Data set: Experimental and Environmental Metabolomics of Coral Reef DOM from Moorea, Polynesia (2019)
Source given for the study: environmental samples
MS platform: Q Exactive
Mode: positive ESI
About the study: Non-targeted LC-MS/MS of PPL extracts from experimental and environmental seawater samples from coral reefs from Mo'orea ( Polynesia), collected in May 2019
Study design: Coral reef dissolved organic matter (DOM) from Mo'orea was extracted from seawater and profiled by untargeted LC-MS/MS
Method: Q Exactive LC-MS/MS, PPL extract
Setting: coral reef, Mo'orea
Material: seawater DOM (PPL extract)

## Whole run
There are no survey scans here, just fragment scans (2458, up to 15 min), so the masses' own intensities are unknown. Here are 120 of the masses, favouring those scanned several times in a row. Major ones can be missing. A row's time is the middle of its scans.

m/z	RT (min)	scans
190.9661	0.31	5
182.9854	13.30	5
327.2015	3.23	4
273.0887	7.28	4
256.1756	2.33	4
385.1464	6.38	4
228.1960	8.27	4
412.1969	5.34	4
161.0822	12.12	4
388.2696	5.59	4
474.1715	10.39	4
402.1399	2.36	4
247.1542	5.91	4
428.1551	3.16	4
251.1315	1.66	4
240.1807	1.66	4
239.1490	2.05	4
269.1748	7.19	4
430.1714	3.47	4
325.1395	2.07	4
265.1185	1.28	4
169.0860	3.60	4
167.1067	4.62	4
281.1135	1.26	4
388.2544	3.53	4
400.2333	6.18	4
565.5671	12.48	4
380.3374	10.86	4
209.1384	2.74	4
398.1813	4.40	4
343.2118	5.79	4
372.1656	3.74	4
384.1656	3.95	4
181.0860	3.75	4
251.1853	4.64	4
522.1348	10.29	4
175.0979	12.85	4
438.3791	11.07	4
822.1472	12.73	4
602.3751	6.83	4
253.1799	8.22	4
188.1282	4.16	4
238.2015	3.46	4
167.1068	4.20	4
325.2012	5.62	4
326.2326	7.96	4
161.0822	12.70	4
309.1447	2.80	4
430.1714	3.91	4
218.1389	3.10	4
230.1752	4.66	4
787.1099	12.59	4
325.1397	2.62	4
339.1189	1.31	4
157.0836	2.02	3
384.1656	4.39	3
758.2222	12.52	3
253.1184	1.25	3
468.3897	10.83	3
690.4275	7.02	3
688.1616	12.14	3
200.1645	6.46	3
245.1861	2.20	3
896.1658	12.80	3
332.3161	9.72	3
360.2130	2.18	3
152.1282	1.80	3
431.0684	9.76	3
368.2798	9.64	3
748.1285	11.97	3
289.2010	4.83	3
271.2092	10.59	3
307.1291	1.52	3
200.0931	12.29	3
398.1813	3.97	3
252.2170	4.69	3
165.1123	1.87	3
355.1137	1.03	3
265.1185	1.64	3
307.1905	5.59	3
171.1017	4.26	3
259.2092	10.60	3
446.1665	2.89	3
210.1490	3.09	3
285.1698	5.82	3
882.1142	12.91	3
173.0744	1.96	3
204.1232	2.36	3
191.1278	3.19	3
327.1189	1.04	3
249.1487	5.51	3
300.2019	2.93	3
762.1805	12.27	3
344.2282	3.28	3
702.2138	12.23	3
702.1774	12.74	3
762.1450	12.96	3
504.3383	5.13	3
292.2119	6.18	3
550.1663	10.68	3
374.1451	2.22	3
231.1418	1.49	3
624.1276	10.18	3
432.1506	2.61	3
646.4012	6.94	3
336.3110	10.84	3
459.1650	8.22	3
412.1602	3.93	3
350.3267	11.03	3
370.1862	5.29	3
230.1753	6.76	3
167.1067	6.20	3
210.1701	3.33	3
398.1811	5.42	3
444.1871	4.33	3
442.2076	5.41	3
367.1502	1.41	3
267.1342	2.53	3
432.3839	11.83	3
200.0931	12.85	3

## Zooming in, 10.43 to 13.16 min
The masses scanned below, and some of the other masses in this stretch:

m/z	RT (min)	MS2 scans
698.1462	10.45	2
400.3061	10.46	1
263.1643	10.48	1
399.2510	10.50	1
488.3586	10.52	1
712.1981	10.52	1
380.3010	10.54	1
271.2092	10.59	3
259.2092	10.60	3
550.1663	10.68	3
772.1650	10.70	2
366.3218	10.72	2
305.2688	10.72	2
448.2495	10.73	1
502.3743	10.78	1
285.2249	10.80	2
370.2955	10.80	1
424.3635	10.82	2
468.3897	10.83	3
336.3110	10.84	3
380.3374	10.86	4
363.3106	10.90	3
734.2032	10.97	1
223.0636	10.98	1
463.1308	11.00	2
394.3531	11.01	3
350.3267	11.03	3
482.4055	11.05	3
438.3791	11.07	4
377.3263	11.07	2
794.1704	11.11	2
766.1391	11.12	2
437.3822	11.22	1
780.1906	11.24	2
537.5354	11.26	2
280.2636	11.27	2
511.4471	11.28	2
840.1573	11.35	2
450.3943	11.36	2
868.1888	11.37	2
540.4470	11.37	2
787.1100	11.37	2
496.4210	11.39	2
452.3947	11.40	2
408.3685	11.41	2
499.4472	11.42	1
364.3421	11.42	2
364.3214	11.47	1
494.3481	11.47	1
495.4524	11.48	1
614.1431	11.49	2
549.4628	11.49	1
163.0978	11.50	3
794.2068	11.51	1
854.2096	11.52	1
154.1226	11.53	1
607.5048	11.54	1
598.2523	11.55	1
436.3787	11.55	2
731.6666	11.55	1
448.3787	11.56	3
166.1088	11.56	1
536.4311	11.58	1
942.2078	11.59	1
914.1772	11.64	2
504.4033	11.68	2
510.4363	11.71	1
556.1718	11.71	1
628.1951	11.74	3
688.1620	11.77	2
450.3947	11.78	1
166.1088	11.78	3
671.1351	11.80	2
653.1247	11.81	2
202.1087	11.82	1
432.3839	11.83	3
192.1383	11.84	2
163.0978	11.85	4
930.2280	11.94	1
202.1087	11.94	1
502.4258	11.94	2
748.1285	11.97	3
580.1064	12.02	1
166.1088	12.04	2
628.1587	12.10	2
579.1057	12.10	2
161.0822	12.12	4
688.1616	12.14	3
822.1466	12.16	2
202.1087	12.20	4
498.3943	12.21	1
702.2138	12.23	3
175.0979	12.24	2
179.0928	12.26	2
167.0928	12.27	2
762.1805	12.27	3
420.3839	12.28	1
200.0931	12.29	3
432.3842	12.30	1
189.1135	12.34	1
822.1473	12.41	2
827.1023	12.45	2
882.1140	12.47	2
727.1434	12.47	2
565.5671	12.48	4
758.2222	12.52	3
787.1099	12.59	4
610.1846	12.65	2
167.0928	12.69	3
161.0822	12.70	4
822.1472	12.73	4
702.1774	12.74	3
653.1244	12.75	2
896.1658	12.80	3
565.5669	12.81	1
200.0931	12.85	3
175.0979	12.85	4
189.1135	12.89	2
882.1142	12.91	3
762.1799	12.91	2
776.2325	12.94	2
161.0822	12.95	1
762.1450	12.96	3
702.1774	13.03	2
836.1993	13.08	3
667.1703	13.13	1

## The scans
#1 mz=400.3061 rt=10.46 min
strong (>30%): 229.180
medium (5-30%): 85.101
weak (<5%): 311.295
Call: Tentative composition C22H42NO5+. (p = 0.55).
Peaks: 85.101 C6H13+ | 229.180 C13H25O3+

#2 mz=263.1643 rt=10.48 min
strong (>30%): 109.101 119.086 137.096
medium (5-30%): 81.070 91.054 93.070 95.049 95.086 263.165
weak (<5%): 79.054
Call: The ion is C16H23O3+. (p = 1.00).
Peaks: 79.054 C6H7+ | 81.070 C6H9+ | 91.054 C7H7+ | 93.070 C7H9+ | 95.049 C6H7O+ | 95.086 C7H11+ | 109.101 C8H13+ | 119.086 C9H11+ | 137.096 C9H13O+ | 263.165 C16H23O3+ precursor

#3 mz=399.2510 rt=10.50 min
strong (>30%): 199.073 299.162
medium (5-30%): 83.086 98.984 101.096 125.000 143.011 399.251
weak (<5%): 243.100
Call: [M+H]+ of Tri(butoxyethyl)phosphate (C18H39O7P); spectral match. CCCCOCCOP(=O)(OCCOCCCC)OCCOCCCC.
Peaks: 83.086 C6H11+ | 98.984 H4O4P+ | 101.096 C6H13O+ (piece *CCOCCCC) | 125.000 C2H6O4P+ | 143.011 C2H8O5P+ | 199.073 C6H16O5P+ | 243.100 C8H20O6P+ | 299.162 C12H28O6P+ (piece *OP(=O)(OCCOCCCC)OCCOCCCC) | 399.251 C18H40O7P+ precursor

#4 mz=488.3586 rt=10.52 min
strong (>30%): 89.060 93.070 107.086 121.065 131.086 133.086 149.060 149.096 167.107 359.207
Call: Tentative composition C26H50NO7+. (p = 0.82).
Peaks: 93.070 C7H9+ | 107.086 C8H11+ | 121.065 C8H9O+ | 131.086 C10H11+ | 149.060 C9H9O2+ | 149.096 C10H13O+ | 167.107 C10H15O2+ | 359.207 C18H31O7+

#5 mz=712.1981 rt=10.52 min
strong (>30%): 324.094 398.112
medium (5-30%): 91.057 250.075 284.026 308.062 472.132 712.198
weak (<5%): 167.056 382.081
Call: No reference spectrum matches. Candidate ion formulas, none certain: C24H42NO21S+ 0.40.

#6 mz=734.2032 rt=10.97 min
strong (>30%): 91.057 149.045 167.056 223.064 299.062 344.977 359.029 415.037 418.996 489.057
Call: Likely siloxane background ion. (p = 0.95)

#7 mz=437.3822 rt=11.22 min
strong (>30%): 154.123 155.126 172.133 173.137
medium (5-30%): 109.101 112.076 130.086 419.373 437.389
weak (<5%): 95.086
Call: Tentative composition C27H50NO3+. The selected precursor is its M+1 isotope peak. (p = 0.58)

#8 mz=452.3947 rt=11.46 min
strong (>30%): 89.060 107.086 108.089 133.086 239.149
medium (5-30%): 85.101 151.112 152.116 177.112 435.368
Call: [M+NH4]+ of C24H50O6; a weak lead is CCCCCCCCCCCCCCOCCOCCOCCOCCOCCO or something close to it. (p = 0.52).
Chance of each structure for C24H50O6 [M+NH4]+: 22% CCCCCCCCCCCCCCOCCOCCOCCOCCOCCO | 78% not listed
Peaks: 85.101 C6H13+ | 107.086 C8H11+ | 151.112 C10H15O+ | 239.149 C10H23O6+ | 435.368 C24H51O6+ loss of NH3

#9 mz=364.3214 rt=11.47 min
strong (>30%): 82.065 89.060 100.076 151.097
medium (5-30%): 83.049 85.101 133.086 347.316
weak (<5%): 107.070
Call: The ion is C23H42NO2+. This scan alone may not settle the call. (p = 0.97).
Peaks: 82.065 C5H8N+ | 83.049 C5H7O+ | 85.101 C6H13+ | 100.076 C5H10NO+

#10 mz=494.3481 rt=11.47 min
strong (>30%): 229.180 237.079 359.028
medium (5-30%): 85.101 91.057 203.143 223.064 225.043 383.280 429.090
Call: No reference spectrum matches. No formula scored well. Low-mass fragments fit 85.101 C6H13+.

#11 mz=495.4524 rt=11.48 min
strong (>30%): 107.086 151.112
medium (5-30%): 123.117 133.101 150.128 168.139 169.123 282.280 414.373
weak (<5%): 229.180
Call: Tentative composition C30H59N2O3+. This ion alone may not settle the call. (p = 0.70).
Peaks: 107.086 C8H11+ | 123.117 C9H15+ | 133.101 C10H13+ | 150.128 C10H16N+ | 151.112 C10H15O+ | 168.139 C10H18NO+ | 169.123 C10H17O2+ | 229.180 C13H25O3+ | 282.280 C18H36NO+ | 414.373 C28H48NO+

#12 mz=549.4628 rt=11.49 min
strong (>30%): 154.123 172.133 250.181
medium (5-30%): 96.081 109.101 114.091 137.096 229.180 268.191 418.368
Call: Tentative composition C33H61N2O4+. This ion alone may not settle the call. (p = 0.59).
Peaks: 96.081 C6H10N+ | 109.101 C8H13+ | 114.091 C6H12NO+ | 137.096 C9H13O+ | 154.123 C9H16NO+ | 172.133 C9H18NO2+ | 229.180 C13H25O3+ | 250.181 C15H24NO2+ | 268.191 C15H26NO3+ | 418.368 C27H48NO2+

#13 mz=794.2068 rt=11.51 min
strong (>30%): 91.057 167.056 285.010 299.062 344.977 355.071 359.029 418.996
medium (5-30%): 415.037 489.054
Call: Likely siloxane background ion. (p = 0.95)

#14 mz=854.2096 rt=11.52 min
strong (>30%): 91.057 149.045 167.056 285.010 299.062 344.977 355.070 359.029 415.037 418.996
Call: Likely siloxane background ion. (p = 0.95)

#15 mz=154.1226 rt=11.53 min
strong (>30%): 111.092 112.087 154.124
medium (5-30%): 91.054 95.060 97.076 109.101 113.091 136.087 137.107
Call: The ion is C9H16NO+.

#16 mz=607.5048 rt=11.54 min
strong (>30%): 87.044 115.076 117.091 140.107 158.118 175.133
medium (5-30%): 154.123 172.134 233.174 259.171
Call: Tentative composition C36H67N2O5+. This scan alone may not settle the call. (p = 0.83).
Peaks: 87.044 C4H7O2+ | 115.076 C6H11O2+ | 117.091 C6H13O2+ | 140.107 C8H14NO+ | 154.123 C9H16NO+ | 158.118 C8H16NO2+ | 172.134 C9H18NO2+ | 175.133 C9H19O3+ | 233.174 C12H25O4+

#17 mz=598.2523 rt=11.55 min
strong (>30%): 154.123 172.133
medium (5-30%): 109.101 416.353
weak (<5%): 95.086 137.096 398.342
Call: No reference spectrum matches. No formula scored well. Low-mass fragments fit 172.133 C9H18NO2+, 154.123 C9H16NO+, 109.101 C8H13+.

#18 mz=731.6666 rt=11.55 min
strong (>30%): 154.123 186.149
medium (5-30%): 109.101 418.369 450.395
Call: Tentative composition C46H87N2O4+. This ion alone may not settle the call. (p = 0.77).
Peaks: 109.101 C8H13+ | 154.123 C9H16NO+ | 186.149 C10H20NO2+ | 418.369 C27H48NO2+ | 450.395 C28H52NO3+

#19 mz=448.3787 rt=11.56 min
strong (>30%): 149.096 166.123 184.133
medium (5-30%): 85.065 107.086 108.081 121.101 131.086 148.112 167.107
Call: The ion is C28H50NO3+. (p = 0.99).
Peaks: 85.065 C5H9O+ | 107.086 C8H11+ | 108.081 C7H10N+ | 121.101 C9H13+ | 131.086 C10H11+ | 148.112 C10H14N+ | 149.096 C10H13O+ | 166.123 C10H16NO+ | 167.107 C10H15O2+ | 184.133 C10H18NO2+

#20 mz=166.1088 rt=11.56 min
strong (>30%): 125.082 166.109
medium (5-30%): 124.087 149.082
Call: The ion is C7H12N5+. (p = 1.00).
Peaks: 124.087 C6H10N3+ loss of CH2N2 | 125.082 C5H9N4+ loss of C2H3N | 149.082 C7H9N4+ loss of NH3 | 166.109 C7H12N5+ precursor

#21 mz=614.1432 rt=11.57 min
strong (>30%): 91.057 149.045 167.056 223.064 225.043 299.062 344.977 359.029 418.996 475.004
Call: Likely siloxane background ion. (p = 0.95)

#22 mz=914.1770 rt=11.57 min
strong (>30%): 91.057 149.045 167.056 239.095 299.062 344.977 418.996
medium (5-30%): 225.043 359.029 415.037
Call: Likely siloxane background ion. (p = 0.95)

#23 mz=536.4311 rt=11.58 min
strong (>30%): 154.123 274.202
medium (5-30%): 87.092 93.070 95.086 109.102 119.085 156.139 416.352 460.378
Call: Ion C32H58NO5+, likely [M+H]+ of C32H57NO5; structure open. (p = 0.86).
Peaks: 93.070 C7H9+ | 95.086 C7H11+ | 109.102 C8H13+ | 119.085 C9H11+ | 154.123 C9H16NO+ | 156.139 C9H18NO+ | 274.202 C14H28NO4+ | 416.352 C27H46NO2+ | 460.378 C29H50NO3+ loss of C3H8O2

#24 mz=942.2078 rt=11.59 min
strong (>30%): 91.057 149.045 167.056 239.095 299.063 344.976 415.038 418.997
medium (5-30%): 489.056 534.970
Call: Likely siloxane background ion. (p = 0.95)

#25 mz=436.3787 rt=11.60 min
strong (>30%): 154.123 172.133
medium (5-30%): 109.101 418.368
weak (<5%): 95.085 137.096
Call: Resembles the [M+H]+ spectrum of FA 18:1 amide of gamma-aminobutyric acid (m/z 368.3159); the precursor differs by +C5H8. Likely C27H49NO3, observed as [M+H]+. The link is tentative.
Peaks: 95.085 C7H11+ | 109.101 C8H13+ | 137.096 C9H13O+ | 154.123 C9H16NO+ | 172.133 C9H18NO2+

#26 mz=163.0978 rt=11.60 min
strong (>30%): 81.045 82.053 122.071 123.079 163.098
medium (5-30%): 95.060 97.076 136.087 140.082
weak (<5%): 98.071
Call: The ion is C8H11N4+. (p = 1.00).
Peaks: 81.045 C4H5N2+ loss of C4H6N2 | 95.060 C5H7N2+ loss of C3H4N2 | 97.076 C5H9N2+ loss of C3H2N2 | 122.071 C6H8N3+ loss of C2H3N | 123.079 C6H9N3+• | 136.087 C7H10N3+ loss of HCN | 163.098 C8H11N4+ precursor

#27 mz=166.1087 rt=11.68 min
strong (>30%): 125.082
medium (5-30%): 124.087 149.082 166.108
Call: The ion is C7H12N5+. (p = 1.00).
Peaks: 124.087 C6H10N3+ loss of CH2N2 | 125.082 C5H9N4+ loss of C2H3N | 149.082 C7H9N4+ loss of NH3 | 166.108 C7H12N5+ precursor

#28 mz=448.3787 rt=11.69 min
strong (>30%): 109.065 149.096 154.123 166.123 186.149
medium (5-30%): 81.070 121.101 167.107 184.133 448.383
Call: The ion is C28H50NO3+. (p = 1.00).
Peaks: 81.070 C6H9+ | 109.065 C7H9O+ | 121.101 C9H13+ | 149.096 C10H13O+ | 154.123 C9H16NO+ | 166.123 C10H16NO+ | 167.107 C10H15O2+ | 184.133 C10H18NO2+ | 186.149 C10H20NO2+ | 448.383 C28H50NO3+ precursor

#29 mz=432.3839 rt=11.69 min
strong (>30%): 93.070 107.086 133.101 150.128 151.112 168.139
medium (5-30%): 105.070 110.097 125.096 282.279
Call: The ion is C28H50NO2+. (p = 1.00).
Peaks: 93.070 C7H9+ | 105.070 C8H9+ | 107.086 C8H11+ | 110.097 C7H12N+ | 125.096 C8H13O+ | 133.101 C10H13+ | 150.128 C10H16N+ | 151.112 C10H15O+ | 168.139 C10H18NO+ | 282.279 C18H36NO+

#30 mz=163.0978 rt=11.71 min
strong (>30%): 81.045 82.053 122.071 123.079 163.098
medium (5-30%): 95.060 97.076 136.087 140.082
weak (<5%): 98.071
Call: The ion is C8H11N4+. (p = 1.00).
Peaks: 81.045 C4H5N2+ loss of C4H6N2 | 95.060 C5H7N2+ loss of C3H4N2 | 97.076 C5H9N2+ loss of C3H2N2 | 122.071 C6H8N3+ loss of C2H3N | 123.079 C6H9N3+• | 136.087 C7H10N3+ loss of HCN | 163.098 C8H11N4+ precursor

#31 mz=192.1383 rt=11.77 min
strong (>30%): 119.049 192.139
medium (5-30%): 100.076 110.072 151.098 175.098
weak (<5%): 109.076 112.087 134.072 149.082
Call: The ion is C12H18NO+. (p = 1.00). Class: Benzene and substituted derivatives.
Peaks: 100.076 C5H10NO+ loss of C7H8 | 119.049 C8H7O+ loss of C4H11N | 192.139 C12H18NO+ precursor

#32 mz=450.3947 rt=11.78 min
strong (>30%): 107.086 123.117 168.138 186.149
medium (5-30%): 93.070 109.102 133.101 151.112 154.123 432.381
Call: Ion C28H52NO3+, likely [M+H]+ of C28H51NO3; structure open. (p = 0.95).
Peaks: 93.070 C7H9+ | 107.086 C8H11+ | 109.102 C8H13+ | 123.117 C9H15+ | 133.101 C10H13+ | 151.112 C10H15O+ | 154.123 C9H16NO+ | 168.138 C10H18NO+ | 186.149 C10H20NO2+

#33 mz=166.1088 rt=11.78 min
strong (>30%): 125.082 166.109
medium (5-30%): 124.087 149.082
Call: The ion is C7H12N5+. (p = 1.00).
Peaks: 124.087 C6H10N3+ loss of CH2N2 | 125.082 C5H9N4+ loss of C2H3N | 149.082 C7H9N4+ loss of NH3 | 166.109 C7H12N5+ precursor

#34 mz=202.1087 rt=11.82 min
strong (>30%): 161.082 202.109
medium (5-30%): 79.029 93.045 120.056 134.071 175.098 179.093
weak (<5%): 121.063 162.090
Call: The ion is C10H12N5+. (p = 0.99).
Peaks: 79.029 C4H3N2+ | 93.045 C5H5N2+ | 120.056 C6H6N3+ loss of C4H6N2 | 134.071 C7H8N3+ loss of C3H4N2 | 161.082 C8H9N4+ loss of C2H3N | 175.098 C9H11N4+ loss of HCN | 202.109 C10H12N5+ precursor

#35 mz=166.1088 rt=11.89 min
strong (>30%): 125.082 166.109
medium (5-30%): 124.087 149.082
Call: The ion is C7H12N5+. (p = 1.00).
Peaks: 124.087 C6H10N3+ loss of CH2N2 | 125.082 C5H9N4+ loss of C2H3N | 149.082 C7H9N4+ loss of NH3 | 166.109 C7H12N5+ precursor

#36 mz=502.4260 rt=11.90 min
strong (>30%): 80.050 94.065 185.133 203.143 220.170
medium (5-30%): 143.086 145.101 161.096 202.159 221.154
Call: The ion is C32H56NO3+. (p = 0.94).
Peaks: 80.050 C5H6N+ | 94.065 C6H8N+ | 143.086 C11H11+ | 145.101 C11H13+ | 161.096 C11H13O+ | 185.133 C14H17+ | 202.159 C14H20N+ | 203.143 C14H19O+ | 220.170 C14H22NO+ | 221.154 C14H21O2+

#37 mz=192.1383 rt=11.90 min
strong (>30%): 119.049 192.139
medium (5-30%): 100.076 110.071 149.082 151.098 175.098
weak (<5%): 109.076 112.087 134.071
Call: The ion is C12H18NO+. (p = 1.00).
Peaks: 100.076 C5H10NO+ loss of C7H8 | 119.049 C8H7O+ loss of C4H11N | 192.139 C12H18NO+ precursor

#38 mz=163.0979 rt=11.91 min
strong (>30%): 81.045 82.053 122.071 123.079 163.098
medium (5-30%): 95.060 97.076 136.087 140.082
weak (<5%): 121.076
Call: The ion is C8H11N4+. (p = 1.00).
Peaks: 81.045 C4H5N2+ loss of C4H6N2 | 95.060 C5H7N2+ loss of C3H4N2 | 97.076 C5H9N2+ loss of C3H2N2 | 121.076 C7H9N2+ loss of CH2N2 | 122.071 C6H8N3+ loss of C2H3N | 123.079 C6H9N3+• | 136.087 C7H10N3+ loss of HCN | 163.098 C8H11N4+ precursor

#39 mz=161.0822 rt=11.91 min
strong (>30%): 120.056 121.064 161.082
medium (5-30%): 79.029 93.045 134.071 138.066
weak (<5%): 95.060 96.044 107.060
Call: The ion is C8H9N4+. (p = 1.00).
Peaks: 79.029 C4H3N2+ loss of C4H6N2 | 93.045 C5H5N2+ loss of C3H4N2 | 120.056 C6H6N3+ loss of C2H3N | 121.064 C6H7N3+• | 134.071 C7H8N3+ loss of HCN | 161.082 C8H9N4+ precursor

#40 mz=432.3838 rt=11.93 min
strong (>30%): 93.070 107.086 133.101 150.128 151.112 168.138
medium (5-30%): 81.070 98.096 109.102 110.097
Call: Appears at about the same time as scan 32, and the two masses fit one molecule, C28H51NO3, as [M+H]+ there and [M+H-H2O]+ here. That would make the ion C28H50NO2+.
Peaks: 81.070 C6H9+ | 93.070 C7H9+ | 98.096 C6H12N+ | 107.086 C8H11+ | 109.102 C8H13+ | 110.097 C7H12N+ | 133.101 C10H13+ | 150.128 C10H16N+ | 151.112 C10H15O+ | 168.138 C10H18NO+

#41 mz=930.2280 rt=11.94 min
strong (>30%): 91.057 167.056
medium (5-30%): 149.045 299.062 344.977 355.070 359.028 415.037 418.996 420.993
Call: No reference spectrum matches. No formula scored well. Low-mass fragments fit 149.045 C5H9O5+.

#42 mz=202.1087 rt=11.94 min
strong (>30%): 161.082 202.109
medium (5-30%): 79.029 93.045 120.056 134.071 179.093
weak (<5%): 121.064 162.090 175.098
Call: The ion is C10H12N5+. (p = 0.99).
Peaks: 79.029 C4H3N2+ | 93.045 C5H5N2+ | 120.056 C6H6N3+ loss of C4H6N2 | 134.071 C7H8N3+ loss of C3H4N2 | 161.082 C8H9N4+ loss of C2H3N | 175.098 C9H11N4+ loss of HCN | 202.109 C10H12N5+ precursor

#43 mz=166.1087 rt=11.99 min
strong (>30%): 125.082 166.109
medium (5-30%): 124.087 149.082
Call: The ion is C7H12N5+. (p = 1.00).
Peaks: 124.087 C6H10N3+ loss of CH2N2 | 125.082 C5H9N4+ loss of C2H3N | 149.082 C7H9N4+ loss of NH3 | 166.109 C7H12N5+ precursor

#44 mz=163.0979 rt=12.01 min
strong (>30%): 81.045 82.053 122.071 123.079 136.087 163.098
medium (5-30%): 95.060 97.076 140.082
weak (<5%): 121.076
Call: The ion is C8H11N4+. (p = 1.00).
Peaks: 81.045 C4H5N2+ loss of C4H6N2 | 95.060 C5H7N2+ loss of C3H4N2 | 97.076 C5H9N2+ loss of C3H2N2 | 122.071 C6H8N3+ loss of C2H3N | 123.079 C6H9N3+• | 136.087 C7H10N3+ loss of HCN | 163.098 C8H11N4+ precursor

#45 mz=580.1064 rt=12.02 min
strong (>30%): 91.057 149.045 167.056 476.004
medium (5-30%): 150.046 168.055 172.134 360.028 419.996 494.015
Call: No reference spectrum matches. No formula scored well. Low-mass fragments fit 172.134 C9H18NO2+, 168.055 C10H6N3+.

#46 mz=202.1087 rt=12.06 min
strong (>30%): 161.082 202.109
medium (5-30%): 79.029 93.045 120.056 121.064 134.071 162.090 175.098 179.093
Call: The ion is C10H12N5+. (p = 0.99).
Peaks: 79.029 C4H3N2+ | 93.045 C5H5N2+ | 120.056 C6H6N3+ loss of C4H6N2 | 134.071 C7H8N3+ loss of C3H4N2 | 161.082 C8H9N4+ loss of C2H3N | 175.098 C9H11N4+ loss of HCN | 202.109 C10H12N5+ precursor

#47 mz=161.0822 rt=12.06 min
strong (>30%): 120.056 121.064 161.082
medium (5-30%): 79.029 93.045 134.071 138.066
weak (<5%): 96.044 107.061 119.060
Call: The ion is C8H9N4+. (p = 1.00).
Peaks: 79.029 C4H3N2+ loss of C4H6N2 | 93.045 C5H5N2+ loss of C3H4N2 | 119.060 C7H7N2+ loss of CH2N2 | 120.056 C6H6N3+ loss of C2H3N | 121.064 C6H7N3+• | 134.071 C7H8N3+ loss of HCN | 161.082 C8H9N4+ precursor

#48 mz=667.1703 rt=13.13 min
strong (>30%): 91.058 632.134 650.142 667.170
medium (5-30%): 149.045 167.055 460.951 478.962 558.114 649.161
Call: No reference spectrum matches. No formula scored well. Losses from the precursor: NH3 to 650.142, H2O to 649.161, H2O + NH3 to 632.134.

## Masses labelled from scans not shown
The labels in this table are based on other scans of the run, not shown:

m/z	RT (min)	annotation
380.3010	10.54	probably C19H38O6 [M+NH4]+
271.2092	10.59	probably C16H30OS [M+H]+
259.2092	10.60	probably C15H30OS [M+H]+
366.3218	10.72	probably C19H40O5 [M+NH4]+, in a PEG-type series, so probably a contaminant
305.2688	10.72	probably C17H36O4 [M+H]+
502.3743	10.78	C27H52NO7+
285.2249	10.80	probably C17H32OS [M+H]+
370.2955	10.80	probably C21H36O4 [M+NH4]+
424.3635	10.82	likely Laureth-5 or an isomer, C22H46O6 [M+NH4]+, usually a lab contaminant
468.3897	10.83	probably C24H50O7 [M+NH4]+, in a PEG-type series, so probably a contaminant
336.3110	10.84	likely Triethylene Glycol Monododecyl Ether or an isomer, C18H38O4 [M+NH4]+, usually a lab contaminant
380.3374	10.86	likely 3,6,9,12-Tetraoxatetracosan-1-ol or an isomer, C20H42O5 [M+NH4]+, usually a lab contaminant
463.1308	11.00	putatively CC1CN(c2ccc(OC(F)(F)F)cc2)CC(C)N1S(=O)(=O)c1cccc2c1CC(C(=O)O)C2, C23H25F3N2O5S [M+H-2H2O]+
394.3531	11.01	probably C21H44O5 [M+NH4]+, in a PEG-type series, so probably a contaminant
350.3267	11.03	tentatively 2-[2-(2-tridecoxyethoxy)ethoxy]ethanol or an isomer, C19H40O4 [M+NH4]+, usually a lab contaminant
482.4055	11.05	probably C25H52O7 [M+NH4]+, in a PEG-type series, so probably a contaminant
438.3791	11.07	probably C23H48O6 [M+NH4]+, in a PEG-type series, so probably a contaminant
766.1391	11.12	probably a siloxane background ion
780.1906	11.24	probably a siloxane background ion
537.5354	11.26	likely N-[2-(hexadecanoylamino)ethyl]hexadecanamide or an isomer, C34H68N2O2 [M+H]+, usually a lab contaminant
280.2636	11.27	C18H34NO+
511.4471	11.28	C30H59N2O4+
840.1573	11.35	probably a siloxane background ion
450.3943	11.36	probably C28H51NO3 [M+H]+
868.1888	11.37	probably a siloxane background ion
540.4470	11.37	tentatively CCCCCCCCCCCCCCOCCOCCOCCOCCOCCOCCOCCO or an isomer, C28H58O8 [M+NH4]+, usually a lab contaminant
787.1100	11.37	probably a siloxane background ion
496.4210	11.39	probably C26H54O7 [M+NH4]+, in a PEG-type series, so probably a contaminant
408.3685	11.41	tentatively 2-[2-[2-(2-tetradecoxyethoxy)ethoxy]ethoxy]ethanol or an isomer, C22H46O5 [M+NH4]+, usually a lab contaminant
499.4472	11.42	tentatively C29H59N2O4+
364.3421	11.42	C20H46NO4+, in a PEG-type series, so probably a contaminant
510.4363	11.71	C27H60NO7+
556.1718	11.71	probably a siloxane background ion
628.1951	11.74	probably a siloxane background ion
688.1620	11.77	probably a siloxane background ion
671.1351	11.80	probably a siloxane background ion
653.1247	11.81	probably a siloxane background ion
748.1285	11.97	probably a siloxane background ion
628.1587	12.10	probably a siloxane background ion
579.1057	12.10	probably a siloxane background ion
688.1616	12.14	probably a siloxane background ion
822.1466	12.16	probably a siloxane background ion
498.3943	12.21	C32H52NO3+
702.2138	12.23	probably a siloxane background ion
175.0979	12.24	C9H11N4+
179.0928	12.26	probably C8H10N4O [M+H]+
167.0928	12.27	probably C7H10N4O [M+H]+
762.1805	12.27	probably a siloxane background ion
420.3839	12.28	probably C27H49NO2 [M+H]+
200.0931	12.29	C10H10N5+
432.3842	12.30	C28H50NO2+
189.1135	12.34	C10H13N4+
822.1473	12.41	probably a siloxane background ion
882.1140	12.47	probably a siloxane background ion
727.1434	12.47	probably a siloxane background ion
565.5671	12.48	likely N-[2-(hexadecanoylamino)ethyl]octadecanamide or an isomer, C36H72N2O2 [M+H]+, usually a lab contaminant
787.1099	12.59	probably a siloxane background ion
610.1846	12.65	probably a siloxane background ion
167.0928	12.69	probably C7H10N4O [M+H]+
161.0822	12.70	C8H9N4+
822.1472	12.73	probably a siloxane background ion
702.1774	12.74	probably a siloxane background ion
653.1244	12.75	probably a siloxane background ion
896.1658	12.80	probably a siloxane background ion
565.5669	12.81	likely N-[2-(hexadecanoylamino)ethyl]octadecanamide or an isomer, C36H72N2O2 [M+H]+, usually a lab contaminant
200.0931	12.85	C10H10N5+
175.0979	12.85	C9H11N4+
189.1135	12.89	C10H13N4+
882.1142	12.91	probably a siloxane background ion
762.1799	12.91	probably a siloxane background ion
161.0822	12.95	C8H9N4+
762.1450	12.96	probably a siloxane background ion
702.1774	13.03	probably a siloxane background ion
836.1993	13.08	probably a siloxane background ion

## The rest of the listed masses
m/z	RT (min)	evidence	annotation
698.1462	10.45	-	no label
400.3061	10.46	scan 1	tentatively C22H42NO5+
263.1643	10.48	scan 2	C16H23O3+
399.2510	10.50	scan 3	putatively Tri(butoxyethyl)phosphate, C18H39O7P [M+H]+, usually a lab contaminant
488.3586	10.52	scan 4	tentatively C26H50NO7+
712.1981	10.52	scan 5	no label
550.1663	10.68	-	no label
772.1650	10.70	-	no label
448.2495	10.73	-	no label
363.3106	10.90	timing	probably [M+H]+ of the molecule that gives 380.3374 (likely 3,6,9,12-Tetraoxatetracosan-1-ol or an isomer), usually a lab contaminant
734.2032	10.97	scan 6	probably a siloxane background ion
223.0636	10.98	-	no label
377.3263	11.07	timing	probably [M+H]+ of the molecule that gives 394.3531 (C21H44O5), in a PEG-type series, so probably a contaminant
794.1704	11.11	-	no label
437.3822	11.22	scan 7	perhaps an isotope peak of C27H50NO3+
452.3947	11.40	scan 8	tentatively CCCCCCCCCCCCCCOCCOCCOCCOCCOCCO or an isomer, C24H50O6 [M+NH4]+, usually a lab contaminant
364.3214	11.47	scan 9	probably C23H42NO2+
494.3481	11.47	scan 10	no label
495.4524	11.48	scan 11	tentatively C30H59N2O3+
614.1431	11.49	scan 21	probably a siloxane background ion
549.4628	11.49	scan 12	tentatively C33H61N2O4+
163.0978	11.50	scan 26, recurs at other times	C8H11N4+ (perhaps background, or a peak's tail)
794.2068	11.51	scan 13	probably a siloxane background ion
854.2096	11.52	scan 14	probably a siloxane background ion
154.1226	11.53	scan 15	probably C9H16NO+
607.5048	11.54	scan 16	tentatively C36H67N2O5+
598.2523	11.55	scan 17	no label
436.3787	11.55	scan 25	probably C27H49NO3 [M+H]+
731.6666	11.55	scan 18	tentatively C46H87N2O4+
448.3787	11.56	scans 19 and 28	C28H50NO3+
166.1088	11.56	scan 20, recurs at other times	C7H12N5+ (perhaps background, or a peak's tail)
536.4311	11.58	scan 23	probably C32H57NO5 [M+H]+
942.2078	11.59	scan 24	probably a siloxane background ion
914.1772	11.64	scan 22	probably a siloxane background ion
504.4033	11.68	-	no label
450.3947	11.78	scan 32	probably C28H51NO3 [M+H]+
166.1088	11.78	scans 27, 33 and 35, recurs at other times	C7H12N5+ (perhaps background, or a peak's tail)
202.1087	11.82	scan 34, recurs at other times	C10H12N5+ (perhaps background, or a peak's tail)
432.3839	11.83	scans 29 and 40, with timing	probably [M+H-H2O]+ of the molecule that gives 450.3947 (C28H51NO3)
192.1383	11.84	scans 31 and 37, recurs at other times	C12H18NO+ (perhaps background, or a peak's tail)
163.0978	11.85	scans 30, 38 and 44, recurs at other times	C8H11N4+ (perhaps background, or a peak's tail)
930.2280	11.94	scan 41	no label
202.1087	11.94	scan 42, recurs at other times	C10H12N5+ (perhaps background, or a peak's tail)
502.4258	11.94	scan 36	C32H56NO3+
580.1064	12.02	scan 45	no label
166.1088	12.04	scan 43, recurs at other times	C7H12N5+ (perhaps background, or a peak's tail)
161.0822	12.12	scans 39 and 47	C8H9N4+
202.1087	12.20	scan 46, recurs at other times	C10H12N5+ (perhaps background, or a peak's tail)
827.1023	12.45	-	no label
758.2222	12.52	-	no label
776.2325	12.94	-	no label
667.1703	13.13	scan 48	no label

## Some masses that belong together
- At 10.86 min, 2 masses probably come from one molecule, likely 3,6,9,12-Tetraoxatetracosan-1-ol or an isomer (C20H42O5), usually a lab contaminant: 380.3374 [M+NH4]+ and 363.3106 [M+H]+.
- At 11.01 min, 2 masses probably come from one molecule, C21H44O5, in a PEG-type series, so probably a contaminant: 394.3531 [M+NH4]+ and 377.3263 [M+H]+.
- At 11.78 min, 2 masses probably come from one molecule, C28H51NO3: 450.3947 [M+H]+ and 432.3839 [M+H-H2O]+.